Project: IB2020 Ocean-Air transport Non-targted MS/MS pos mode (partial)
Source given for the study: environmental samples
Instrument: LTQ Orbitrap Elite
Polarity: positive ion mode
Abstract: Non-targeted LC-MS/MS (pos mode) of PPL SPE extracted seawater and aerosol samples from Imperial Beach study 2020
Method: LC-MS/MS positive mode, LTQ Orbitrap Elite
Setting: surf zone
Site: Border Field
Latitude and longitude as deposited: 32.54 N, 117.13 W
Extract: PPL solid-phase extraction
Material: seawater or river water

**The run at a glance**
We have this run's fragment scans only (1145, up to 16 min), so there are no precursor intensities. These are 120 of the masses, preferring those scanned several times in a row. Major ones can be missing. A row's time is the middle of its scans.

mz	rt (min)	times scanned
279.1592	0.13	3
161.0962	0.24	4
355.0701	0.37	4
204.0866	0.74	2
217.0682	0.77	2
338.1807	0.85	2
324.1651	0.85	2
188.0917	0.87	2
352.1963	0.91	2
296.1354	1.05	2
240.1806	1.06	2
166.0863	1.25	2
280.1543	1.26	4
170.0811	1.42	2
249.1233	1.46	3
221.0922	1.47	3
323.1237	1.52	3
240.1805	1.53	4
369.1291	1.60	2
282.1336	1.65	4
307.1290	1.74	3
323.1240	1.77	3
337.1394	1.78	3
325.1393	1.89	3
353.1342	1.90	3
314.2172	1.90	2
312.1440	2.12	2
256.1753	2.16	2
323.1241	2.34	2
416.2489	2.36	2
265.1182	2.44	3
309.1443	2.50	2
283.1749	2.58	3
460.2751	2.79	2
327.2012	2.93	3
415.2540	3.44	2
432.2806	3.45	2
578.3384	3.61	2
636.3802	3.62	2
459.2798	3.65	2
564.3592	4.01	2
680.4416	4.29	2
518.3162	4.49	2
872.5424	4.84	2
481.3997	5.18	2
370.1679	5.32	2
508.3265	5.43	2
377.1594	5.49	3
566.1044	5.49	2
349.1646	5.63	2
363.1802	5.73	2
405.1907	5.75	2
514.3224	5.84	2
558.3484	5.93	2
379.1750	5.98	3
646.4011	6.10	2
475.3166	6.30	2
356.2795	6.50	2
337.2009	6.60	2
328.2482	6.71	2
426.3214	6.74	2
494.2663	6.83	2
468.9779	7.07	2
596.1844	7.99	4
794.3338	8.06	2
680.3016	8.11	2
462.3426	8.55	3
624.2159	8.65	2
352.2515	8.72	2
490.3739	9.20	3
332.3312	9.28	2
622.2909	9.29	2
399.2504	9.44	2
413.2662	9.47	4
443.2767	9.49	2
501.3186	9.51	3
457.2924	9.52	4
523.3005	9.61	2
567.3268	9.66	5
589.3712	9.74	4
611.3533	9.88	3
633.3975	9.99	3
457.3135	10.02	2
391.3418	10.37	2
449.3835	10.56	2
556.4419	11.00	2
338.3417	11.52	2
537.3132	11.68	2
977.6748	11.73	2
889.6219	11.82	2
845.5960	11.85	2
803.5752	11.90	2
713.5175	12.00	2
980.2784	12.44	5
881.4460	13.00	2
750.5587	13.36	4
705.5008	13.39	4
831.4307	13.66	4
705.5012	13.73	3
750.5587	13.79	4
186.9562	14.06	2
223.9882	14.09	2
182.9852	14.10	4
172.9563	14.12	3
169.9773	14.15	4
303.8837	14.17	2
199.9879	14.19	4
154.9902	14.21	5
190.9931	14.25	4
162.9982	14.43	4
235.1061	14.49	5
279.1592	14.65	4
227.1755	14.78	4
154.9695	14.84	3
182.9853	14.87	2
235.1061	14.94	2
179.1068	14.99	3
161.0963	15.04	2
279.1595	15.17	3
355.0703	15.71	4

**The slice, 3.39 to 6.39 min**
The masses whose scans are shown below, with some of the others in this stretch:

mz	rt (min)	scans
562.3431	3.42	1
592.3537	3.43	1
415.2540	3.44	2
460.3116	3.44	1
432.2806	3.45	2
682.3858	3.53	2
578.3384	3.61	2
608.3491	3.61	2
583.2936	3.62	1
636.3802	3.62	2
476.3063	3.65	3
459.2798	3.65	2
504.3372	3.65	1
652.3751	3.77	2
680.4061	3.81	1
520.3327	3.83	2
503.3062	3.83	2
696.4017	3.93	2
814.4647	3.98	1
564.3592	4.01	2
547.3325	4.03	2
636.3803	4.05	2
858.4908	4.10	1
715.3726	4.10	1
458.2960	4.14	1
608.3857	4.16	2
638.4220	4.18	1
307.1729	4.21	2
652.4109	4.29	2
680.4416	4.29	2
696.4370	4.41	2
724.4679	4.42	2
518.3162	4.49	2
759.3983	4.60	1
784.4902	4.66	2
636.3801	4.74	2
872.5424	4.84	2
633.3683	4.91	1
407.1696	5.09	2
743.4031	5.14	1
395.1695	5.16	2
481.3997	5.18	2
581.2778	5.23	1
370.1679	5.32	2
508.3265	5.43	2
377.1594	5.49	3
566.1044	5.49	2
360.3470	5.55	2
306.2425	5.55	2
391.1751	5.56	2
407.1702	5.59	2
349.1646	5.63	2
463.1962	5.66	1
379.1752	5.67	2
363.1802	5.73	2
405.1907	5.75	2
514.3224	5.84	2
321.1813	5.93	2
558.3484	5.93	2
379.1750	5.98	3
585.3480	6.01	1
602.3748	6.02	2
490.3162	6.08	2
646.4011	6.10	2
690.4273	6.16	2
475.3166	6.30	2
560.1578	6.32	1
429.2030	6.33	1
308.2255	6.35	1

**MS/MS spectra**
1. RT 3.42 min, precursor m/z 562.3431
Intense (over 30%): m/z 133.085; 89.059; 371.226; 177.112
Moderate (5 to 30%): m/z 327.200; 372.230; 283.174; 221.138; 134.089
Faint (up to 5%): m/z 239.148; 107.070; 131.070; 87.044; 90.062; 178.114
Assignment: Best ion formula, uncertain: C24H52NO13+. (p = 0.65).
Peaks: 89.059 = C4H9O2+; 133.085 = C6H13O3+; 177.112 = C8H17O4+; 221.138 = C10H21O5+; 239.148 = C10H23O6+; 283.174 = C12H27O7+; 327.200 = C14H31O8+; 371.226 = C16H35O9+ (C8H17NO4 lost)

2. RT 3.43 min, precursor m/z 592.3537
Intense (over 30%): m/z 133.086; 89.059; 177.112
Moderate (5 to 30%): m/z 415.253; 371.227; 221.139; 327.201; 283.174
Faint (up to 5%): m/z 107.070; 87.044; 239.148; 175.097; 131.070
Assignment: Ion C25H54NO14+, likely [M+NH4]+ of C25H50O14; structure open. (p = 0.82).
Peaks: 87.044 = C4H7O2+; 89.059 = C4H9O2+; 107.070 = C4H11O3+; 133.086 = C6H13O3+; 177.112 = C8H17O4+; 283.174 = C12H27O7+; 327.201 = C14H31O8+; 371.227 = C16H35O9+; 415.253 = C18H39O10+ (C7H15NO4 lost)
Ranked candidates for C25H50O14 [M+NH4]+: O=C(O)CCOCCOCCOCCOCCOCCOCCOCCOCCOCCOCCOCCO, p=13%; O=COCCOCCOCCOCCOCCOCCOCCOCCOCCOCCOCCOCCO (in silico), p=12%; COC(=O)COCCOCCOCCOCCOCCOCCOCCOCCOCCOCCOCCO, p=9%; not listed, p=66%

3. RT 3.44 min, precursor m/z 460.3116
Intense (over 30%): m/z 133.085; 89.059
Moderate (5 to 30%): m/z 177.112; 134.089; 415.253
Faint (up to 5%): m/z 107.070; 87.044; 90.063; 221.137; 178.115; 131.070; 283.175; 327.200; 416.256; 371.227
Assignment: [M+NH4]+ of C20H42O10; best candidate, uncertain: PEG-10EO, CCOCCOCCOCCOCCOCCOCCOCCOCCOCCO. (p = 0.55). Class: Organooxygen compounds.
Peaks: 89.059 = C4H9O2+; 107.070 = C4H11O3+; 133.085 = C6H13O3+; 177.112 = C8H17O4+; 415.253 = C18H39O10+ (C2H7N lost)
Ranked candidates for C20H42O10 [M+NH4]+: PEG-10EO, CCOCCOCCOCCOCCOCCOCCOCCOCCOCCO, p=55%; not listed, p=45%

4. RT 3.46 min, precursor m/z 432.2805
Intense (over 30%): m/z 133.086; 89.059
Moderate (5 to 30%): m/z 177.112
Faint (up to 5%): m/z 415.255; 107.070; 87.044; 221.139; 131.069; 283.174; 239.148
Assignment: [M+NH4]+ of C18H38O10, probably Nonaethylene glycol, OCCOCCOCCOCCOCCOCCOCCOCCOCCO. (p = 0.87).
Peaks: 87.044 = C4H7O2+; 89.059 = C4H9O2+; 107.070 = C4H11O3+; 133.086 = C6H13O3+; 177.112 = C8H17O4+
Ranked candidates for C18H38O10 [M+NH4]+: Nonaethylene glycol, OCCOCCOCCOCCOCCOCCOCCOCCOCCO, p=87%; not listed, p=13%

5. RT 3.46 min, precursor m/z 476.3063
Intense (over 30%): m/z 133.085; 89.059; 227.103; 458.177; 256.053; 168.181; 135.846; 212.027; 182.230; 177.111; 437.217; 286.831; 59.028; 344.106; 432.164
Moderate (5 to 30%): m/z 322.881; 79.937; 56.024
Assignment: [M+NH4]+ of C20H42O11, probably decaethylene glycol, OCCOCCOCCOCCOCCOCCOCCOCCOCCOCCO.

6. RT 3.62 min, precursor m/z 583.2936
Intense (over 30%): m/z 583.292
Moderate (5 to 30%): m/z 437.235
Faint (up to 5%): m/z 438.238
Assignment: Best ion formula, uncertain: C24H48NaO14+. (p = 0.65).
Peaks: 437.235 = C18H38NaO10+ (C6H10O4 lost); 583.292 = C24H48NaO14+ (precursor)

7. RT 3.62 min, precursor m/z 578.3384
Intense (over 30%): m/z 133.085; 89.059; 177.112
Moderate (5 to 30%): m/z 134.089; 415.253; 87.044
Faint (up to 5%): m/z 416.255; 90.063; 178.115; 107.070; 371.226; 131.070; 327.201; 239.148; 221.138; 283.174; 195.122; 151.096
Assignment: Best ion formula, uncertain: C24H52NO14+. (p = 0.85). Class: Organooxygen compounds.
Peaks: 87.044 = C4H7O2+; 89.059 = C4H9O2+; 107.070 = C4H11O3+; 133.085 = C6H13O3+; 177.112 = C8H17O4+; 415.253 = C18H39O10+ (C6H13NO4 lost)

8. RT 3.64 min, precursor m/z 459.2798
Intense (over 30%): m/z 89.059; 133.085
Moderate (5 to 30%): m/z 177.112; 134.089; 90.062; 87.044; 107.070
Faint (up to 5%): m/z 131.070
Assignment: Comes out with scan 5, and the two masses fit one molecule, C20H42O11, as [M+NH4]+ there and [M+H]+ here. [M+H]+ of C20H42O11; best candidate, uncertain: decaethylene glycol, OCCOCCOCCOCCOCCOCCOCCOCCOCCOCCO. (p = 0.70). Class: Organooxygen compounds.
Peaks: 87.044 = C4H7O2+; 89.059 = C4H9O2+; 107.070 = C4H11O3+; 133.085 = C6H13O3+; 177.112 = C8H17O4+
Ranked candidates for C20H42O11 [M+H]+: decaethylene glycol, OCCOCCOCCOCCOCCOCCOCCOCCOCCOCCO, p=70%; not listed, p=30%

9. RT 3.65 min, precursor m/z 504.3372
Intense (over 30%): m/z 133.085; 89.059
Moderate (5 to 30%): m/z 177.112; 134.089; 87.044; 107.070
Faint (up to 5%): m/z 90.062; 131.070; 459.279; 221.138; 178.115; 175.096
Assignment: [M+NH4]+ of C22H46O11; best candidate, uncertain: CCOCCOCCOCCOCCOCCOCCOCCOCCOCCOCCO. (p = 0.64). Class: Organooxygen compounds.
Peaks: 87.044 = C4H7O2+; 89.059 = C4H9O2+; 107.070 = C4H11O3+; 133.085 = C6H13O3+; 177.112 = C8H17O4+
Ranked candidates for C22H46O11 [M+NH4]+: CCOCCOCCOCCOCCOCCOCCOCCOCCOCCOCCO, p=64%; OCCOCCOCCOCCOCCCCOCCOCCOCCOCCOCCO, p=3%; not listed, p=33%

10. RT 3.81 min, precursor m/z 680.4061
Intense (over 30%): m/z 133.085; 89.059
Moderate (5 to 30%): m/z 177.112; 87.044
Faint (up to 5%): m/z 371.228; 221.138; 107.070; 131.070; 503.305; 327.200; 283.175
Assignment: Ion C29H62NO16+, likely [M+NH4]+ of C29H58O16; structure open. (p = 0.81).
Peaks: 87.044 = C4H7O2+; 89.059 = C4H9O2+; 107.070 = C4H11O3+; 131.070 = C6H11O3+; 133.085 = C6H13O3+; 177.112 = C8H17O4+; 221.138 = C10H21O5+
Ranked candidates for C29H58O16 [M+NH4]+: O=C(O)CCOCCOCCOCCOCCOCCOCCOCCOCCOCCOCCOCCOCCOCCO, p=21%; COC(=O)COCCOCCOCCOCCOCCOCCOCCOCCOCCOCCOCCOCCOCCO, p=11%; O=COCCOCCOCCOCCOCCOCCOCCOCCOCCOCCOCCOCCOCCOCCO (in silico), p=4%; not listed, p=64%

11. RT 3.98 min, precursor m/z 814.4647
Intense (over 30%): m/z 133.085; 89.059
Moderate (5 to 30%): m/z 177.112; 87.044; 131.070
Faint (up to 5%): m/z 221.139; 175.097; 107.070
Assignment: Ion C34H72NO20+, likely [M+NH4]+ of C34H68O20; structure open. (p = 0.74).
Peaks: 87.044 = C4H7O2+; 89.059 = C4H9O2+; 131.070 = C6H11O3+; 133.085 = C6H13O3+; 177.112 = C8H17O4+
Ranked candidates for C34H68O20 [M+NH4]+: OCCOCCOCCOCCOCCOCCOCCOCCOCCOCCOCCOCCOCCOCCOC1OC(CO)C(O)C(O)C1O (in silico), p=15%; not listed, p=85%

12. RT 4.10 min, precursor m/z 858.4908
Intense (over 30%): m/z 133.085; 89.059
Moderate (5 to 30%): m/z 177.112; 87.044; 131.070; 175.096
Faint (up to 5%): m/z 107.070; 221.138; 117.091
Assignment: Fragments with one fitting formula: 133.085 C6H13O3+, 131.070 C6H11O3+, 89.059 C4H9O2+, 87.044 C4H7O2+. Commonly read as 133.085 (polyethylene glycol unit), 89.059 (polyethylene glycol unit), though other structures fit.

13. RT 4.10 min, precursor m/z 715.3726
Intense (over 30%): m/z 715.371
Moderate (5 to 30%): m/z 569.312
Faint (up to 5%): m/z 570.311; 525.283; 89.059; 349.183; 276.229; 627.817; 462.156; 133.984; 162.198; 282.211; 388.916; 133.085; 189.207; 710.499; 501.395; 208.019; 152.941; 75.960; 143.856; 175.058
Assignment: Neutral losses: C6H10O4 to 569.312. Fragments with one fitting formula: 133.085 C6H13O3+, 89.059 C4H9O2+.

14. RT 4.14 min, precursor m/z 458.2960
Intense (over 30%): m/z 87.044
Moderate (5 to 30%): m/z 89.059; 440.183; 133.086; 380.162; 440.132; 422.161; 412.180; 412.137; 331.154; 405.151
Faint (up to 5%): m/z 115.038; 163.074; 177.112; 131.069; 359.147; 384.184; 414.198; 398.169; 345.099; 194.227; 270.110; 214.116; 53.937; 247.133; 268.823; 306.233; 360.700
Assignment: Ion C20H44NO10+, likely [M+NH4]+ of C20H40O10; structure open. A better scan would help confirm this. (p = 0.91).
Peaks: 87.044 = C4H7O2+; 89.059 = C4H9O2+; 115.038 = C5H7O3+; 131.069 = C6H11O3+; 133.086 = C6H13O3+; 163.074 = C10H11O2+; 177.112 = C8H17O4+
Ranked candidates: CCOCCOCCOCCOCCOCCOCCOCCOCCOC(C)=O as [M+NH4]+, p=9%; NCCOCCOCCOCCOCCOCCOCCOCCOCCOCCO as [M+H]+, p=4%; not listed, p=87%

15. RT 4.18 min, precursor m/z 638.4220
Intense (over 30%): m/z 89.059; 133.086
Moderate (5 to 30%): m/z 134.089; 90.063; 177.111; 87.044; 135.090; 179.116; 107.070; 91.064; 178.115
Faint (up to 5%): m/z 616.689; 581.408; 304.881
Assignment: Best ion formula, uncertain: C28H62NO14+. What was isolated is the M+2 isotope of that ion. (p = 0.66)

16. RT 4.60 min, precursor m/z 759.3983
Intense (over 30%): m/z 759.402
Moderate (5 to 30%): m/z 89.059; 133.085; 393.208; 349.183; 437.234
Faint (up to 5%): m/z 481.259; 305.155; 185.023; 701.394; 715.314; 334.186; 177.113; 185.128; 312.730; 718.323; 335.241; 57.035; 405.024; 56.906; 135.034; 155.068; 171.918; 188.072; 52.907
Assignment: Fragments with one fitting formula: 133.085 C6H13O3+, 89.059 C4H9O2+. Commonly read as 133.085 (polyethylene glycol unit), 89.059 (polyethylene glycol unit), though other structures fit.

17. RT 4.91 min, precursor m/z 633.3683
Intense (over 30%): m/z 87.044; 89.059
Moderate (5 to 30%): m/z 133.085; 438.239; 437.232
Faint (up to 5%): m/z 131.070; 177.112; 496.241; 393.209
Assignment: Best ion formula, uncertain: C28H57O15+. (p = 0.66).
Peaks: 87.044 = C4H7O2+; 89.059 = C4H9O2+; 131.070 = C6H11O3+; 133.085 = C6H13O3+; 177.112 = C8H17O4+
Ranked candidates for C28H56O15 [M+H]+: CC(=O)OCCOCCOCCOCCOCCOCCOCCOCCOCCOCCOCCOCCOCCO, p=35%; COC(=O)CCOCCOCCOCCOCCOCCOCCOCCOCCOCCOCCOCCOCCO, p=19%; not listed, p=46%

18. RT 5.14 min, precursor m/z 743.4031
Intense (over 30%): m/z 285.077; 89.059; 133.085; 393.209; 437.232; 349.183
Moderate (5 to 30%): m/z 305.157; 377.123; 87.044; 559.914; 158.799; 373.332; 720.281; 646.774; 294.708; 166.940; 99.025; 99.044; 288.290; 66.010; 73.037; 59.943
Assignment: Ion C32H64NaO17+, likely [M+Na]+ of C32H64O17; structure open. This ion alone may not settle the call. (p = 0.89).
Peaks: 66.010 = C4H2O+•; 87.044 = C4H7O2+; 89.059 = C4H9O2+; 99.044 = C5H7O2+; 133.085 = C6H13O3+; 305.157 = C12H26NaO7+; 349.183 = C14H30NaO8+; 377.123 = C19H21O8+; 393.209 = C16H34NaO9+

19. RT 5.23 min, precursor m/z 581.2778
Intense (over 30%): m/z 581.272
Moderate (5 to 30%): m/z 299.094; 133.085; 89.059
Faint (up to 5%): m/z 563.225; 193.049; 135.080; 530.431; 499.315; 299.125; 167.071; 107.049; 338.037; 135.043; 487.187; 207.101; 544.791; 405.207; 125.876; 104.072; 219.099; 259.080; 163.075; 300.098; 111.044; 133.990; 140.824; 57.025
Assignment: Fragments with one fitting formula: 135.080 C9H11O+, 133.085 C6H13O3+, 111.044 C6H7O2+, 107.049 C7H7O+, 89.059 C4H9O2+. Commonly read as 133.085 (polyethylene glycol unit), 89.059 (polyethylene glycol unit), though other structures fit.

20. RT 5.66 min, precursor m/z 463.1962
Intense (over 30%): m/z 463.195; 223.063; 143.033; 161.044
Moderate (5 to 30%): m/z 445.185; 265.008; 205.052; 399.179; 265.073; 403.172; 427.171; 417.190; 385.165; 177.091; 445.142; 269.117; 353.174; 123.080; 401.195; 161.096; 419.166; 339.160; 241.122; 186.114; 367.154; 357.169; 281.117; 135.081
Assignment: The ion is C24H31O9+. A better scan would help confirm this.

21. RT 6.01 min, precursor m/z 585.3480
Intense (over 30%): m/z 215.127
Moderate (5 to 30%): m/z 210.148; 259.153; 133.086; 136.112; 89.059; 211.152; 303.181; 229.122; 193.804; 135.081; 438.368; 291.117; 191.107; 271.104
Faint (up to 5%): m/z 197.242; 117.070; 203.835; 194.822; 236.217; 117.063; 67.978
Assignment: Ion C27H53O13+, likely [M+H]+ of C27H52O13; structure open. A better scan would help confirm this. (p = 0.88).
Peaks: 89.059 = C4H9O2+; 117.070 = C9H9+; 133.086 = C6H13O3+; 135.081 = C9H11O+; 191.107 = C12H15O2+; 215.127 = C11H19O4+; 229.122 = C15H17O2+; 259.153 = C13H23O5+
Ranked candidates for C27H52O13 [M+H]+: O=C(O)CCCCCCCC(=O)OCCOCCOCCOCCOCCOCCOCCOCCOCCO (in silico), p=7%; O=C(CCCCCCCC(=O)OCCOCCOCCOCCOCCO)OCCOCCOCCOCCO (in silico), p=7%; not listed, p=86%

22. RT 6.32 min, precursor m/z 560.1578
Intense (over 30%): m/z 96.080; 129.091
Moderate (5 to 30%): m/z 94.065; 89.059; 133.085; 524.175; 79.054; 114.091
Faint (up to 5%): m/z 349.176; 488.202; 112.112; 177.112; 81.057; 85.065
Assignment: Fragments with one fitting formula: 133.085 C6H13O3+, 129.091 C7H13O2+, 114.091 C6H12NO+, 96.080 C6H10N+, 94.065 C6H8N+, 89.059 C4H9O2+, 79.054 C6H7+. Formula candidates: C27H30NO10S+ 0.27; C18H35KNO16+ 0.09.

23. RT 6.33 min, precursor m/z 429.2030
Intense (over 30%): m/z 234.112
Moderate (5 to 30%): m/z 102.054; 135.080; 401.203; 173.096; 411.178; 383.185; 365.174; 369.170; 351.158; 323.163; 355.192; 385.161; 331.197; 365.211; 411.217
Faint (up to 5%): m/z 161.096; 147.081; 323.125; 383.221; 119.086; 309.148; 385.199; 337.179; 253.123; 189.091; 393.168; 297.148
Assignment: Fragments with one fitting formula: 135.080 C9H11O+, 102.054 C4H8NO2+.

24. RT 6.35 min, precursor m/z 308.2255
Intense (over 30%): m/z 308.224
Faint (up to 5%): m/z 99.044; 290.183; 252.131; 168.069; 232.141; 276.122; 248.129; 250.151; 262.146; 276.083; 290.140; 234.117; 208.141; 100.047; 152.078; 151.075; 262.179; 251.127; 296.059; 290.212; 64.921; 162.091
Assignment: Fragments with one fitting formula: 99.044 C5H7O2+.

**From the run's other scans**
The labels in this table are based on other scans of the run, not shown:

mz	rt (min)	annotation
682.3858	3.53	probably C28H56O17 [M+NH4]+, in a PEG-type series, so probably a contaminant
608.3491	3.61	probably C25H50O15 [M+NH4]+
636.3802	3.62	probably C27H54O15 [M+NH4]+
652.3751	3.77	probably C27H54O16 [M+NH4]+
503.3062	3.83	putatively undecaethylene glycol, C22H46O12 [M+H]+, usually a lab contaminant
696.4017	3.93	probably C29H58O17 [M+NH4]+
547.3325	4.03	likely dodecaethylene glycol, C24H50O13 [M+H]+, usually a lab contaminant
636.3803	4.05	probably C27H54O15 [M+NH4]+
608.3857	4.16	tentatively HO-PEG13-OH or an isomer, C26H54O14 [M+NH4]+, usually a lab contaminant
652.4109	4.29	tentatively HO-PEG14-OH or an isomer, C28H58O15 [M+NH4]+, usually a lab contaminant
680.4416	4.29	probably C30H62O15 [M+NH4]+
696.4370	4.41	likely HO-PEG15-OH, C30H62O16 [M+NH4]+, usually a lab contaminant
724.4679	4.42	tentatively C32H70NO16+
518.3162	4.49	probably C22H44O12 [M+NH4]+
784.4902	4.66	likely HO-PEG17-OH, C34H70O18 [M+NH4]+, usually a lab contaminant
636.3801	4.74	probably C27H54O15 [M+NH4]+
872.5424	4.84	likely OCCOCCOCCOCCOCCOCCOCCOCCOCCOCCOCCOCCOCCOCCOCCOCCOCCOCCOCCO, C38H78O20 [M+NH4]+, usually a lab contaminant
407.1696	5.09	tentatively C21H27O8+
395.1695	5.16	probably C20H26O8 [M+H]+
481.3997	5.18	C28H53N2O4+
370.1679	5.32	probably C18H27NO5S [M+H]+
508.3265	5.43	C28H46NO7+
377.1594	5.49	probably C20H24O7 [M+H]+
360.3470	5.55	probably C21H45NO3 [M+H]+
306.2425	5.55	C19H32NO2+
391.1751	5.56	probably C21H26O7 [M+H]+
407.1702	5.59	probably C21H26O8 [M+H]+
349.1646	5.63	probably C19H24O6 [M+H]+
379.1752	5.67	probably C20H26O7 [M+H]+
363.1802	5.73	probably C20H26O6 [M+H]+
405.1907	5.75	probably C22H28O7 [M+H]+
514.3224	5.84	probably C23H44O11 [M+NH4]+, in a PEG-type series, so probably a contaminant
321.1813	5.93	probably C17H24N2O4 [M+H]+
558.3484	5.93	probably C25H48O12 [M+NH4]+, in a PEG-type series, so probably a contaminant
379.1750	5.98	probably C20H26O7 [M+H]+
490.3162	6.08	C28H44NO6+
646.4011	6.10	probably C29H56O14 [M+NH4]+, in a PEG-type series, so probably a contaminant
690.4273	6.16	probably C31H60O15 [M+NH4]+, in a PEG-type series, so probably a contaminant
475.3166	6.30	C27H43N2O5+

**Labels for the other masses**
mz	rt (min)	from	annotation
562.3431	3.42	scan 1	tentatively C24H52NO13+
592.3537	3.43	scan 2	probably C25H50O14 [M+NH4]+
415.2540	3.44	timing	probably [M+H]+ of the molecule that gives 432.2806 (likely Nonaethylene glycol), usually a lab contaminant
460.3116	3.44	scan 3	tentatively PEG-10EO, C20H42O10 [M+NH4]+, usually a lab contaminant
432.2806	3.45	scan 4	likely Nonaethylene glycol, C18H38O10 [M+NH4]+, usually a lab contaminant
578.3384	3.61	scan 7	tentatively C24H52NO14+
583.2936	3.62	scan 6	tentatively C24H48NaO14+, in a PEG-type series, so probably a contaminant
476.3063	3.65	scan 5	likely decaethylene glycol, C20H42O11 [M+NH4]+, usually a lab contaminant
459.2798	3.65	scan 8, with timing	probably [M+H]+ of the molecule that gives 476.3063 (likely decaethylene glycol), usually a lab contaminant
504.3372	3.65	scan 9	tentatively CCOCCOCCOCCOCCOCCOCCOCCOCCOCCOCCO, C22H46O11 [M+NH4]+, usually a lab contaminant
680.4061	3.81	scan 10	probably C29H58O16 [M+NH4]+
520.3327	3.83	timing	probably [M+NH4]+ of the molecule that gives 503.3062 (putatively undecaethylene glycol), usually a lab contaminant
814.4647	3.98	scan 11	probably C34H68O20 [M+NH4]+
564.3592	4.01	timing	probably [M+NH4]+ of the molecule that gives 547.3325 (likely dodecaethylene glycol), usually a lab contaminant
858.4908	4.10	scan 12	unlabelled
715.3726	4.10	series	likely an ethoxylated polymer, in a series with steps of C2H4O
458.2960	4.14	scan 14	probably C20H40O10 [M+NH4]+
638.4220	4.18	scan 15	perhaps an isotope peak of C28H62NO14+
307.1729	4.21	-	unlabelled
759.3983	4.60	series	likely an ethoxylated polymer, in a series with steps of C2H4O
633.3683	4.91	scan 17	tentatively C28H57O15+
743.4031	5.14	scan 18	probably C32H64O17 [M+Na]+
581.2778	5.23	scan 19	unlabelled
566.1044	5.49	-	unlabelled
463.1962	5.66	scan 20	probably C24H31O9+
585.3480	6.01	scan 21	probably C27H52O13 [M+H]+
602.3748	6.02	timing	probably [M+NH4]+ of the molecule that gives 585.3480 (C27H52O13)
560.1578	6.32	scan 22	unlabelled
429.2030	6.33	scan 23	unlabelled
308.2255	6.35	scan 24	unlabelled

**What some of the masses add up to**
- At 3.45 min, 2 masses probably come from one molecule, likely Nonaethylene glycol (C18H38O10), usually a lab contaminant: 432.2806 [M+NH4]+ and 415.2540 [M+H]+.
- At 3.65 min, 2 masses probably come from one molecule, likely decaethylene glycol (C20H42O11), usually a lab contaminant: 476.3063 [M+NH4]+ and 459.2798 [M+H]+.
- At 3.83 min, 2 masses probably come from one molecule, putatively undecaethylene glycol (C22H46O12), usually a lab contaminant: 503.3062 [M+H]+ and 520.3327 [M+NH4]+.
- At 4.03 min, 2 masses probably come from one molecule, likely dodecaethylene glycol (C24H50O13), usually a lab contaminant: 547.3325 [M+H]+ and 564.3592 [M+NH4]+.
- At 6.01 min, 2 masses probably come from one molecule, C27H52O13: 585.3480 [M+H]+ and 602.3748 [M+NH4]+.